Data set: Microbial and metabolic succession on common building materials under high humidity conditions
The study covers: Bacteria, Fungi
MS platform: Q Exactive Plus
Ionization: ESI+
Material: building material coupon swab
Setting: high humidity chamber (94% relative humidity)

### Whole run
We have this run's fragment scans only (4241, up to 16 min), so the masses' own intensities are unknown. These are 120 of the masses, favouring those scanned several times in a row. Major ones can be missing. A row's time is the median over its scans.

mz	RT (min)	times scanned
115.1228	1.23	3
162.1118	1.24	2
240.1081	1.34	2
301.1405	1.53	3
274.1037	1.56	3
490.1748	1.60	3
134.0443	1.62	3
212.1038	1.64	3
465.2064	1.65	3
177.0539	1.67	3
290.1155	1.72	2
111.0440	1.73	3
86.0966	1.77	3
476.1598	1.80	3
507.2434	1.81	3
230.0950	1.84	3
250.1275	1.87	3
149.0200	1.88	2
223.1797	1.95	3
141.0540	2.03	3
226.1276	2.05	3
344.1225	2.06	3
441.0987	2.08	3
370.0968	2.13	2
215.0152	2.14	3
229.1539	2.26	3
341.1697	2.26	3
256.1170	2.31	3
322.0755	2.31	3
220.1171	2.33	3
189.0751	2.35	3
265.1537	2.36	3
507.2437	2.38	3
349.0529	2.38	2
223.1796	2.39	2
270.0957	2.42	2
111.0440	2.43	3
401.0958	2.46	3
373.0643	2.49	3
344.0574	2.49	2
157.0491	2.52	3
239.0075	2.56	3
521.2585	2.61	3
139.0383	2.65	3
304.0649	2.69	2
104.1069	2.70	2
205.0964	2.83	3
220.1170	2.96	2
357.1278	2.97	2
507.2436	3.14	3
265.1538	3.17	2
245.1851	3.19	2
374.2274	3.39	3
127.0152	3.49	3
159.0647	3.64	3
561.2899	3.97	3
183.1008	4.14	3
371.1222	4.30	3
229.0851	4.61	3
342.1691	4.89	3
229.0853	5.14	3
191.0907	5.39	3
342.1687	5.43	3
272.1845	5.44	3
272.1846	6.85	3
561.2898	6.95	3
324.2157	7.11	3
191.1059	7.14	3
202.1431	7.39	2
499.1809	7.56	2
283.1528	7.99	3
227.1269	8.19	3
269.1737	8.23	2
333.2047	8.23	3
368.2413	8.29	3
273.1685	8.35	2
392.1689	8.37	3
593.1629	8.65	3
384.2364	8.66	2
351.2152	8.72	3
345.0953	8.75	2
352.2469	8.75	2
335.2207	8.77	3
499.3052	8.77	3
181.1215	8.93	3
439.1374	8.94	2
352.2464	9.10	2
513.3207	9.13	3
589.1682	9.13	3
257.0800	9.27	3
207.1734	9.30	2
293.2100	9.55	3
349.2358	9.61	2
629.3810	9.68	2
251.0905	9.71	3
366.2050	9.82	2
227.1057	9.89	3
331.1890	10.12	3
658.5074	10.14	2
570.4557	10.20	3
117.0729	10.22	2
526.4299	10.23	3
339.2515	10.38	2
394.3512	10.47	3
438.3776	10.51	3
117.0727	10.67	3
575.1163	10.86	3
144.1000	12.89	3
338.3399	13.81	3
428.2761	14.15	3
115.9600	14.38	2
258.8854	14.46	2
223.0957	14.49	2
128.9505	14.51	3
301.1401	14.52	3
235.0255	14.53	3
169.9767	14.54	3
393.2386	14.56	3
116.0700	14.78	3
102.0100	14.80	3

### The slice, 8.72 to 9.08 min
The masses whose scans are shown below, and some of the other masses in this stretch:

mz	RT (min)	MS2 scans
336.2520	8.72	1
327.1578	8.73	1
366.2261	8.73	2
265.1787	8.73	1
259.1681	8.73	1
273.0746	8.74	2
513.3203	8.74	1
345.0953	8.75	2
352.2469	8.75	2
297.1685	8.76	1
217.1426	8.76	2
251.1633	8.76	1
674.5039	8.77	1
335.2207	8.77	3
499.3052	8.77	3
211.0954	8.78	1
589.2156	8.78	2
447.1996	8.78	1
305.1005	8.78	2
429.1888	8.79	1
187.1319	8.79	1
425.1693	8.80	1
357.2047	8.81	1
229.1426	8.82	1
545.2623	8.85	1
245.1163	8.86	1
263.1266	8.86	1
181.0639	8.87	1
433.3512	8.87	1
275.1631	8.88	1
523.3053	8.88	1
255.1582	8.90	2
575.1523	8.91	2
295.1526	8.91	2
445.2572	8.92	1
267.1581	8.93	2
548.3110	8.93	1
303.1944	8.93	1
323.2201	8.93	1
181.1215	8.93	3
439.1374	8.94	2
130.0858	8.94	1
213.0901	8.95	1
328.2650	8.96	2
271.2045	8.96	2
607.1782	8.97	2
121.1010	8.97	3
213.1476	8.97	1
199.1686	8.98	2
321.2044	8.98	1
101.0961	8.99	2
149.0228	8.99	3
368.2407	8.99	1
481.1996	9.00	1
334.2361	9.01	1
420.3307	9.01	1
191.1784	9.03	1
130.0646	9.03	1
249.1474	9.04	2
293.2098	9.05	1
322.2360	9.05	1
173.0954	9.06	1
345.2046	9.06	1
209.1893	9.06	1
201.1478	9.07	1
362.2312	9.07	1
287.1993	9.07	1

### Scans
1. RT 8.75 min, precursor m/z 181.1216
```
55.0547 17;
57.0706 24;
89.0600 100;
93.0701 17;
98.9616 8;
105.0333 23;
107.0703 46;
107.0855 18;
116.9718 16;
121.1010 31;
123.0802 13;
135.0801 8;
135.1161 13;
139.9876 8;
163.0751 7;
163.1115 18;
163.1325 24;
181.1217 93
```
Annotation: C11H17O2+; most likely C11H16O2 as [M+H]+. No structure assigned.
Annotated peaks:
55.0547 C4H7+
57.0706 C4H9+
93.0701 C7H9+
107.0855 C8H11+
121.1010 C9H13+
123.0802 C8H11O+
135.0801 C9H11O+
135.1161 C10H15+
163.1115 C11H15O+
181.1217 precursor
Ranked candidates for C11H16O2 [M+H]+:
6% Dihydroactinidiolide, CC1(C)CCCC2(C)OC(=O)C=C12
5% CC1=C(C)C2(C)CC(=O)OC2(C)C1
89% something else

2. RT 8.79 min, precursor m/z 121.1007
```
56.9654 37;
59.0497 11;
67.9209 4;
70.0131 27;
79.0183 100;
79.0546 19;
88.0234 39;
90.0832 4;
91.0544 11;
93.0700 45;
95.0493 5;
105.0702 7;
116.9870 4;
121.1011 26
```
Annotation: Ion formula C9H13+; adduct and structure open. This scan alone may not settle the call. Some main peaks are unassigned, so the spectrum may be mixed.

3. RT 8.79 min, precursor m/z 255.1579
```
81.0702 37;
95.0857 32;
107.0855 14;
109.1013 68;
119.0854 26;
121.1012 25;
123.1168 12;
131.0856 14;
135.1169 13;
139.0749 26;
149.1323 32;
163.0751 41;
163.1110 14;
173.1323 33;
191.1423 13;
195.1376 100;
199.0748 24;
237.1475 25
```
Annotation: Ion formula C14H23O4+; adduct and structure open.
Annotated peaks:
81.0702 C6H9+
95.0857 C7H11+
107.0855 C8H11+
109.1013 C8H13+
119.0854 C9H11+
121.1012 C9H13+
123.1168 C9H15+
131.0856 C10H11+
135.1169 C10H15+
139.0749 C8H11O2+
149.1323 C11H17+
163.1110 C11H15O+
173.1323 C13H17+
191.1423 C13H19O+
195.1376 C12H19O2+
237.1475 C14H21O3+

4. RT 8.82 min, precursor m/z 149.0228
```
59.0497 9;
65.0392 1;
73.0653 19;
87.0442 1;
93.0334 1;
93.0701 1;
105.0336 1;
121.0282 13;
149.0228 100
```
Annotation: Ion formula C8H5O3+; adduct and structure open.

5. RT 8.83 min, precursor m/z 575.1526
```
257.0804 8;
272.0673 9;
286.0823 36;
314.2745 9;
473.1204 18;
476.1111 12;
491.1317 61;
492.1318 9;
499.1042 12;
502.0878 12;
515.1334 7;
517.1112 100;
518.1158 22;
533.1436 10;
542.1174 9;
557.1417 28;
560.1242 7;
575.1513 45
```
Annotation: C31H27O11+; most likely C31H26O11 as [M+H]+. No structure assigned. Class: Naphthopyrans.
Annotated peaks:
257.0804 C15H13O4+
286.0823 C16H14O5+•
473.1204 C27H21O8+
476.1111 C26H20O9+•
491.1317 C27H23O9+
502.0878 C27H18O10+•
515.1334 C29H23O9+
517.1112 C28H21O10+
533.1436 C29H25O10+
557.1417 C31H25O10+
575.1513 precursor
Ranked candidates for C31H26O11 [M+H]+:
6% COc1cc(OC)c2c(O)c3c(c(-c4c(O)cc5cc(O)c6c(=O)cc(C)oc6c5c4OC)c2c1)OC(C)(O)CC3=O
5% Aurasperone F, COc1cc(OC)c2c(O)c3c(=O)cc(C)oc3c(-c3c(O)cc4cc5c(c(O)c4c3OC)C(=O)CC(C)(O)O5)c2c1
89% something else

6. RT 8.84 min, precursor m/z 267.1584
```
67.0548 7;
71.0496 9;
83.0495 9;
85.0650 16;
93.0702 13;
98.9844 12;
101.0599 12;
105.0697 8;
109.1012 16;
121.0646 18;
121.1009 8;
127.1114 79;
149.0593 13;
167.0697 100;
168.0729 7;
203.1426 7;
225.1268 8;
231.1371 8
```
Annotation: Ion formula C15H23O4+; adduct and structure open.
Annotated peaks:
67.0548 C5H7+
71.0496 C4H7O+
83.0495 C5H7O+
85.0650 C5H9O+
93.0702 C7H9+
101.0599 C5H9O2+
105.0697 C8H9+
109.1012 C8H13+
121.0646 C8H9O+
121.1009 C9H13+
127.1114 C8H15O+
149.0593 C9H9O2+
167.0697 C9H11O3+
203.1426 C14H19O+
231.1371 C15H19O2+

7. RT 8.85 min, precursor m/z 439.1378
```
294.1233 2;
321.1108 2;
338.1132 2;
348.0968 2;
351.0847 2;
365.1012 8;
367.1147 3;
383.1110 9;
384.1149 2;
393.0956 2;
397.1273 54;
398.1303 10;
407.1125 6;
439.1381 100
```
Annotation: C24H23O8+; most likely C24H22O8 as [M+H]+. No structure assigned. Class: Coumarins and derivatives.
Annotated peaks:
365.1012 C21H17O6+
383.1110 C21H19O7+
397.1273 C22H21O7+
407.1125 C23H19O7+
439.1381 precursor

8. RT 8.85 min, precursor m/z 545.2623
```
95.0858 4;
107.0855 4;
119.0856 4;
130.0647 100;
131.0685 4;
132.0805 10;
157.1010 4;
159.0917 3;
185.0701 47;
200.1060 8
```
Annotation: Ion formula C32H37N2O6+; adduct and structure open.
Annotated peaks:
119.0856 C9H11+
130.0647 C9H8N+
132.0805 C9H10N+
185.0701 C11H9N2O+
200.1060 C13H14NO+

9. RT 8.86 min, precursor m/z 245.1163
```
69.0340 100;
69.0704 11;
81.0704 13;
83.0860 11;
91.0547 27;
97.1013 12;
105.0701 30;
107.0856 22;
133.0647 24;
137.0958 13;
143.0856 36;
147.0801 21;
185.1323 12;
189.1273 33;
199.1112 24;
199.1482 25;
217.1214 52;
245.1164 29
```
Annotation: Ion formula C15H17O3+; adduct and structure open.
Annotated peaks:
69.0340 C4H5O+
69.0704 C5H9+
81.0704 C6H9+
83.0860 C6H11+
91.0547 C7H7+
97.1013 C7H13+
105.0701 C8H9+
107.0856 C8H11+
133.0647 C9H9O+
137.0958 C9H13O+
143.0856 C11H11+
147.0801 C10H11O+
189.1273 C13H17O+
199.1112 C14H15O+
217.1214 C14H17O2+
245.1164 precursor

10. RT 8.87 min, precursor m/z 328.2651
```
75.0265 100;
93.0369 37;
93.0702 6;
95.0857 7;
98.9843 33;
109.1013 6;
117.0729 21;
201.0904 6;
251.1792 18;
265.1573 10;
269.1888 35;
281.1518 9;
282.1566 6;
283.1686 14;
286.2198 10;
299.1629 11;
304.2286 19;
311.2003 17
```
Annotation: Losses from the precursor: C3H6 to 286.2198. Small ions: 109.1013 C8H13+, 95.0857 C7H11+, 93.0702 C7H9+.

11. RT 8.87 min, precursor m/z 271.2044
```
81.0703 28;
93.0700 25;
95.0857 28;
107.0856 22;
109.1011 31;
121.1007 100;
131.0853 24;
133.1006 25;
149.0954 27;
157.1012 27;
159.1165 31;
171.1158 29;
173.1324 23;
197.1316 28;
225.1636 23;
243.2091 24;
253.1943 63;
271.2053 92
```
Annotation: Ion formula C19H27O+; adduct and structure open. Class: Steroids and steroid derivatives.
Annotated peaks:
81.0703 C6H9+
93.0700 C7H9+
95.0857 C7H11+
107.0856 C8H11+
109.1011 C8H13+
121.1007 C9H13+
131.0853 C10H11+
133.1006 C10H13+
149.0954 C10H13O+
157.1012 C12H13+
159.1165 C12H15+
171.1158 C13H15+
173.1324 C13H17+
197.1316 C15H17+
225.1636 C17H21+
253.1943 C19H25+
271.2053 precursor

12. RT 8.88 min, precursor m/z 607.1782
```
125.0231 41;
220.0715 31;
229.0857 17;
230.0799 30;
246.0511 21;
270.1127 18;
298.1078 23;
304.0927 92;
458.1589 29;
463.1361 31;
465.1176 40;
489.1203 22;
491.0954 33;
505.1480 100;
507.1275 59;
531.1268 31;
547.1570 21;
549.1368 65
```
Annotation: Ion formula C32H31O12+; adduct and structure open. Class: Naphthopyrans.
Annotated peaks:
125.0231 C6H5O3+
229.0857 C14H13O3+
246.0511 C13H10O5+•
304.0927 C16H16O6+•
465.1176 C25H21O9+
491.0954 C26H19O10+
505.1480 C28H25O9+
507.1275 C27H23O10+
531.1268 C29H23O10+
547.1570 C30H27O10+
549.1368 C29H25O11+

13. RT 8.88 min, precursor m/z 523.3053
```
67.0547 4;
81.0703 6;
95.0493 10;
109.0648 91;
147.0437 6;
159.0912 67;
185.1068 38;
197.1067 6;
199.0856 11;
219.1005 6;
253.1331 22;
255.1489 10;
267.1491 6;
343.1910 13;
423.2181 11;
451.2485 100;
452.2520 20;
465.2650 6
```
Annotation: Small ions: 159.0912 C10H11N2+, 109.0648 C7H9O+, 95.0493 C6H7O+, 81.0703 C6H9+. Possible markers: 159.0912 (tryptophan immonium).

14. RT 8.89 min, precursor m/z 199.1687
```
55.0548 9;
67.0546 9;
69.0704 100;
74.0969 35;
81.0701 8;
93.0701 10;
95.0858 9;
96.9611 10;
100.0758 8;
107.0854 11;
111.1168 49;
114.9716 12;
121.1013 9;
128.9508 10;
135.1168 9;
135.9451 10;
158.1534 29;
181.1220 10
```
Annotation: C12H23O2+; most likely C12H22O2 as [M+H]+. No structure assigned.
Annotated peaks:
55.0548 C4H7+
67.0546 C5H7+
69.0704 C5H9+
81.0701 C6H9+
93.0701 C7H9+
95.0858 C7H11+
107.0854 C8H11+
111.1168 C8H15+
121.1013 C9H13+
135.1168 C10H15+

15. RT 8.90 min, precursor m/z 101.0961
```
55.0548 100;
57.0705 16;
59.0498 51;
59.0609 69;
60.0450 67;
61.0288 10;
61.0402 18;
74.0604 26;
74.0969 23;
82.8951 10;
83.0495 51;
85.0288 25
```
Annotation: C6H13O+; most likely C6H12O as [M+H]+. No structure assigned.

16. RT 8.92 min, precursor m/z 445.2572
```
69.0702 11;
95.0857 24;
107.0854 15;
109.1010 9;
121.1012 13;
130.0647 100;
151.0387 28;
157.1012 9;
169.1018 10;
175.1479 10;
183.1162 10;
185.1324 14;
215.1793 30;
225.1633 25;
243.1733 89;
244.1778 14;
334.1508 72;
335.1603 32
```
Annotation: Small ions: 169.1018 C13H13+, 157.1012 C12H13+, 130.0647 C9H8N+, 121.1012 C9H13+, 109.1010 C8H13+, 107.0854 C8H11+, 95.0857 C7H11+, 69.0702 C5H9+. Possible markers: 130.0647 (indole methylene).

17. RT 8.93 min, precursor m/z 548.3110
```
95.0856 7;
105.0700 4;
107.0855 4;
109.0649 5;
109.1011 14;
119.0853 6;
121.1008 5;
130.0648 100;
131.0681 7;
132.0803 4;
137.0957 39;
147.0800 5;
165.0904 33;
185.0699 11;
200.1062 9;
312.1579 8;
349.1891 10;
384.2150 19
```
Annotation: Small ions: 130.0648 C9H8N+, 119.0853 C9H11+, 109.1011 C8H13+, 95.0856 C7H11+. Possible markers: 130.0648 (indole methylene).

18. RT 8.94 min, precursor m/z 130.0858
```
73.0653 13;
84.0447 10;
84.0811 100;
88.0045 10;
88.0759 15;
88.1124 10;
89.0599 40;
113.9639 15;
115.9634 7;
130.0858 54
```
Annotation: Ion formula C6H12NO2+; adduct and structure open. Class: Carboxylic acids and derivatives.
Annotated peaks:
73.0653 C4H9O+
84.0447 C4H6NO+
84.0811 C5H10N+
88.0759 C4H10NO+
89.0599 C4H9O2+
130.0858 precursor

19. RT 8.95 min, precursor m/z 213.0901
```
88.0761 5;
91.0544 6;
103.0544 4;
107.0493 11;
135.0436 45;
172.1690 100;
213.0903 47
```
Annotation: C14H13O2+; most likely C14H12O2 as [M+H]+. No structure assigned.

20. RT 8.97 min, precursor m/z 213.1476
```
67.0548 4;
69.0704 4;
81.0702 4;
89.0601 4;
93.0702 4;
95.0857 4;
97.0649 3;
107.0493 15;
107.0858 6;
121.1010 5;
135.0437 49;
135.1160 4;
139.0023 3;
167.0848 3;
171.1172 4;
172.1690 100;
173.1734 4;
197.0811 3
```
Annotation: Ion formula C12H21O3+; adduct and structure open. This scan alone may not settle the call. Some main peaks are unassigned, so the spectrum may be mixed.

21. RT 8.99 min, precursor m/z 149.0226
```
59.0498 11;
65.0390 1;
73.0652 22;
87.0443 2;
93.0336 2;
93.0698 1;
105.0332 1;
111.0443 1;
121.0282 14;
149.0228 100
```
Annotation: Ion formula C8H5O3+; adduct and structure open.

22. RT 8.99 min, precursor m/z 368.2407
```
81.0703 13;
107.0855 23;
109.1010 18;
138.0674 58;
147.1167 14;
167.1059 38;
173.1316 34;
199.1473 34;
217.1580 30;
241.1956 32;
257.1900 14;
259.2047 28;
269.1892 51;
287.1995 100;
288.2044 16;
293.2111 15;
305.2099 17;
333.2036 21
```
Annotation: Best ion formula, uncertain: C20H34NO5+. Another ion of the same compound would help confirm this.
Annotated peaks:
81.0703 C6H9+
107.0855 C8H11+
109.1010 C8H13+
138.0674 C8H10O2+•
147.1167 C11H15+
167.1059 C10H15O2+
173.1316 C13H17+
199.1473 C15H19+
217.1580 C15H21O+
241.1956 C18H25+
257.1900 C18H25O+
259.2047 C18H27O+
269.1892 C19H25O+
287.1995 C19H27O2+
293.2111 C18H29O3+
305.2099 C19H29O3+

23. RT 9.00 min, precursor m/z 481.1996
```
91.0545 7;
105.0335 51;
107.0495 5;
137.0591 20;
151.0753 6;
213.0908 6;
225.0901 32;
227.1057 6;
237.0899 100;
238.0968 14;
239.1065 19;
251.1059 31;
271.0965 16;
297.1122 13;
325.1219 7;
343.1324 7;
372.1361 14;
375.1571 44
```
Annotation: C31H29O5+; most likely C31H28O5 as [M+H]+. No structure assigned.
Annotated peaks:
91.0545 C7H7+
105.0335 C7H5O+
107.0495 C7H7O+
137.0591 C8H9O2+
151.0753 C9H11O2+
213.0908 C14H13O2+
225.0901 C15H13O2+
227.1057 C15H15O2+
237.0899 C16H13O2+
239.1065 C16H15O2+
251.1059 C17H15O2+
271.0965 C16H15O4+
297.1122 C18H17O4+
325.1219 C23H17O2+
343.1324 C23H19O3+
372.1361 C24H20O4+•
375.1571 C24H23O4+

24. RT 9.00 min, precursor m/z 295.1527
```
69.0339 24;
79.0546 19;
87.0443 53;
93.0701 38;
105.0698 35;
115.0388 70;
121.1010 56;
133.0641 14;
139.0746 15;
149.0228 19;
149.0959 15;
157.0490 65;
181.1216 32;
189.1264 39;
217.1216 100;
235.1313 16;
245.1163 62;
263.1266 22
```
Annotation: C16H23O5+; most likely C16H22O5 as [M+H]+. No structure assigned.
Annotated peaks:
69.0339 C4H5O+
79.0546 C6H7+
87.0443 C4H7O2+
93.0701 C7H9+
105.0698 C8H9+
115.0388 C5H7O3+
121.1010 C9H13+
133.0641 C9H9O+
139.0746 C8H11O2+
149.0228 C8H5O3+
149.0959 C10H13O+
157.0490 C7H9O4+
181.1216 C11H17O2+
189.1264 C13H17O+
217.1216 C14H17O2+
245.1163 C15H17O3+
263.1266 C15H19O4+

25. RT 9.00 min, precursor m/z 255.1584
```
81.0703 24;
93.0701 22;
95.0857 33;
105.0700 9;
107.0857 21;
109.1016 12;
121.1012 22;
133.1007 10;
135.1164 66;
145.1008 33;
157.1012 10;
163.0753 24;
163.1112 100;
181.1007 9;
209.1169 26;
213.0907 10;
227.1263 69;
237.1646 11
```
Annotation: C14H23O4+; most likely C14H22O4 as [M+H]+. No structure assigned.
Annotated peaks:
81.0703 C6H9+
93.0701 C7H9+
95.0857 C7H11+
105.0700 C8H9+
107.0857 C8H11+
109.1016 C8H13+
121.1012 C9H13+
133.1007 C10H13+
135.1164 C10H15+
145.1008 C11H13+
157.1012 C12H13+
163.1112 C11H15O+
209.1169 C12H17O3+

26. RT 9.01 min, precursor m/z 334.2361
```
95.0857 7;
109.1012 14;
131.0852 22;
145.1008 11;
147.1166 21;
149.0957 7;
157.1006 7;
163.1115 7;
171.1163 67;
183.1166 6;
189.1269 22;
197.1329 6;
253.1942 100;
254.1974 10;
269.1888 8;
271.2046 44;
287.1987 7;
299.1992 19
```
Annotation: Ion formula C20H32NO3+; adduct and structure open.
Annotated peaks:
95.0857 C7H11+
109.1012 C8H13+
131.0852 C10H11+
145.1008 C11H13+
147.1166 C11H15+
149.0957 C10H13O+
157.1006 C12H13+
163.1115 C11H15O+
171.1163 C13H15+
183.1166 C14H15+
189.1269 C13H17O+
253.1942 C19H25+
269.1888 C19H25O+
271.2046 C19H27O+
299.1992 C20H27O2+

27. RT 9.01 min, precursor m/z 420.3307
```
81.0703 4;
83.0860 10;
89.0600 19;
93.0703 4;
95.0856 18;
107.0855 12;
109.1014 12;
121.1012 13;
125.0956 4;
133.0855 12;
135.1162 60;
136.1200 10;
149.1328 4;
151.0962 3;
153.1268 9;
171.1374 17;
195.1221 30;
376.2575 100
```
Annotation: C22H46NO6+; most likely C22H42O6 as [M+NH4]+. No structure assigned.
Annotated peaks:
81.0703 C6H9+
83.0860 C6H11+
95.0856 C7H11+
107.0855 C8H11+
109.1014 C8H13+
121.1012 C9H13+
135.1162 C10H15+
153.1268 C10H17O+
171.1374 C10H19O2+
195.1221 C8H19O5+

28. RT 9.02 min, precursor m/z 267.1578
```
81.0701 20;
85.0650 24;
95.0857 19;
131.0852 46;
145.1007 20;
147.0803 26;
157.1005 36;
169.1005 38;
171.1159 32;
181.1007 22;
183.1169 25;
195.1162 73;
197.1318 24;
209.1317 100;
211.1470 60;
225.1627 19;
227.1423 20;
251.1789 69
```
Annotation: C15H23O4+; most likely C15H22O4 as [M+H]+. No structure assigned.
Annotated peaks:
81.0701 C6H9+
85.0650 C5H9O+
95.0857 C7H11+
131.0852 C10H11+
145.1007 C11H13+
147.0803 C10H11O+
157.1005 C12H13+
169.1005 C13H13+
171.1159 C13H15+
181.1007 C14H13+
183.1169 C14H15+
195.1162 C15H15+

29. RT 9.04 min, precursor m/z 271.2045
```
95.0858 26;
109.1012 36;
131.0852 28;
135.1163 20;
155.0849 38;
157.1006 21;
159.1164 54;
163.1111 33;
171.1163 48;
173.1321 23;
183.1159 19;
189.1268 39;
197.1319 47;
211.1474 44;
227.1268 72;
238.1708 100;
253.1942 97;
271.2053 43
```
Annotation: Ion formula C19H27O+; adduct and structure open.
Annotated peaks:
95.0858 C7H11+
109.1012 C8H13+
131.0852 C10H11+
135.1163 C10H15+
155.0849 C12H11+
157.1006 C12H13+
159.1164 C12H15+
163.1111 C11H15O+
171.1163 C13H15+
173.1321 C13H17+
183.1159 C14H15+
189.1268 C13H17O+
197.1319 C15H17+
211.1474 C16H19+
238.1708 C18H22+•
253.1942 C19H25+
271.2053 precursor
Ranked candidates:
4% C=C1CCCC2(C)c3ccc(C(C)CO)cc3CCC12 as [M+H]+ (in silico)
3% 18-Norabieta-8,11,13-triene-4,15-diol, CC(C)(O)c1ccc2c(c1)CCC1C(C)(O)CCCC21C as [M+H-H2O]+
3% C=C1CCCC2(C)c3ccc(C(C)(C)O)cc3CCC12 as [M+H]+ (in silico)
90% something else

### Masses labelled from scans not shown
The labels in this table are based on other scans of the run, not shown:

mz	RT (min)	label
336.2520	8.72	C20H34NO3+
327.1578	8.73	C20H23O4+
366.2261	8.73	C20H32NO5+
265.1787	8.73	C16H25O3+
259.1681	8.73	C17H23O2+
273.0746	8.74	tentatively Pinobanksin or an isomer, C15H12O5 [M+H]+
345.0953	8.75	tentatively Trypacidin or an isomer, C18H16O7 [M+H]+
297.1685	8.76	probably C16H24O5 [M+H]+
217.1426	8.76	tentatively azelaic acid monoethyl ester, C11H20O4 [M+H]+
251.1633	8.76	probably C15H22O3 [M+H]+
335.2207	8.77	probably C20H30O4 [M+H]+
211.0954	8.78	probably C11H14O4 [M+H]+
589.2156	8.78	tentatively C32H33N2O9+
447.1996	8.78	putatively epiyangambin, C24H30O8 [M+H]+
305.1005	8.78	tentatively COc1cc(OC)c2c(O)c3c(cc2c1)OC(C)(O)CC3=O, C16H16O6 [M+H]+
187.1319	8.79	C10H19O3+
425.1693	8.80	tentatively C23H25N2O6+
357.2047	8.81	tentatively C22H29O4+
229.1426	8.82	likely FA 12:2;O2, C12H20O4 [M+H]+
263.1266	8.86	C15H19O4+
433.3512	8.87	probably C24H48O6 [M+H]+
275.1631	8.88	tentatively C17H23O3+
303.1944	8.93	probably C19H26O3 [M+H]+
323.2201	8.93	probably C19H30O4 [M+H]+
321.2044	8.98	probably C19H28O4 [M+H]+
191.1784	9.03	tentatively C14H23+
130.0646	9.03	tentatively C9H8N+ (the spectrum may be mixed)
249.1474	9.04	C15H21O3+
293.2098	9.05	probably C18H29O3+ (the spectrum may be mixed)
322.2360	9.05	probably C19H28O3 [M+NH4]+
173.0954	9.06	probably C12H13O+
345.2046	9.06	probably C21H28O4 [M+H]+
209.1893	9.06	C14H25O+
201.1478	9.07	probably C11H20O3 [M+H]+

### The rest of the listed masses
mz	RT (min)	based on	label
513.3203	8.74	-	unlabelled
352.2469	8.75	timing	probably [M+NH4]+ of the molecule that gives 335.2207 (C20H30O4)
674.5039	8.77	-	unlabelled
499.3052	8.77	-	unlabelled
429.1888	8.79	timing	probably [M+H-H2O]+ of the molecule that gives 447.1996 (putatively epiyangambin)
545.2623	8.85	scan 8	C32H37N2O6+
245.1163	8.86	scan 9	C15H17O3+
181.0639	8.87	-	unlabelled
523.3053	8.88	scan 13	unlabelled
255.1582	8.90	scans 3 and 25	probably C14H22O4 [M+H]+
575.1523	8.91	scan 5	probably C31H26O11 [M+H]+
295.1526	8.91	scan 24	probably C16H22O5 [M+H]+
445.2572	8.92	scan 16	unlabelled
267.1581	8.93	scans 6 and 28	probably C15H22O4 [M+H]+
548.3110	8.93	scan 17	unlabelled
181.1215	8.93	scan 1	probably C11H16O2 [M+H]+
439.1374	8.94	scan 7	probably C24H22O8 [M+H]+
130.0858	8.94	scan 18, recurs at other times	C6H12NO2+ (perhaps background, or a peak's tail)
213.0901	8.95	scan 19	probably C14H12O2 [M+H]+
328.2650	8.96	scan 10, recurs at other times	unlabelled (perhaps background, or a peak's tail)
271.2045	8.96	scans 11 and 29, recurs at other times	C19H27O+ (perhaps background, or a peak's tail)
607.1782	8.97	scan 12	C32H31O12+
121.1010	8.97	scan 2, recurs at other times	probably C9H13+ (the spectrum may be mixed) (perhaps background, or a peak's tail)
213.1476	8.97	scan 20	probably C12H21O3+ (the spectrum may be mixed)
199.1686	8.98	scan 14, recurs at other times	probably C12H22O2 [M+H]+ (perhaps background, or a peak's tail)
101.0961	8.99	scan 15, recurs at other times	probably C6H12O [M+H]+ (perhaps background, or a peak's tail)
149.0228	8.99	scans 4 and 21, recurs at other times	probably C8H5O3+ (perhaps background, or a peak's tail)
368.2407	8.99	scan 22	tentatively C20H34NO5+
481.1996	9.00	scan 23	probably C31H28O5 [M+H]+
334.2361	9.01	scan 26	C20H32NO3+
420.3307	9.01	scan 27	probably C22H42O6 [M+NH4]+
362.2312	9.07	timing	probably [M+NH4]+ of the molecule that gives 345.2046 (C21H28O4)
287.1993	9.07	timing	probably [M+H-H2O]+ of the molecule that gives 322.2360 (C19H28O3)

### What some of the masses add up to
- At 8.77 min, 2 masses probably come from one molecule, C20H30O4: 335.2207 [M+H]+ and 352.2469 [M+NH4]+.
- At 8.78 min, 2 masses probably come from one molecule, putatively epiyangambin (C24H30O8): 447.1996 [M+H]+ and 429.1888 [M+H-H2O]+.
- At 9.05 min, 2 masses probably come from one molecule, C19H28O3: 322.2360 [M+NH4]+ and 287.1993 [M+H-H2O]+.
- At 9.06 min, 2 masses probably come from one molecule, C21H28O4: 345.2046 [M+H]+ and 362.2312 [M+NH4]+.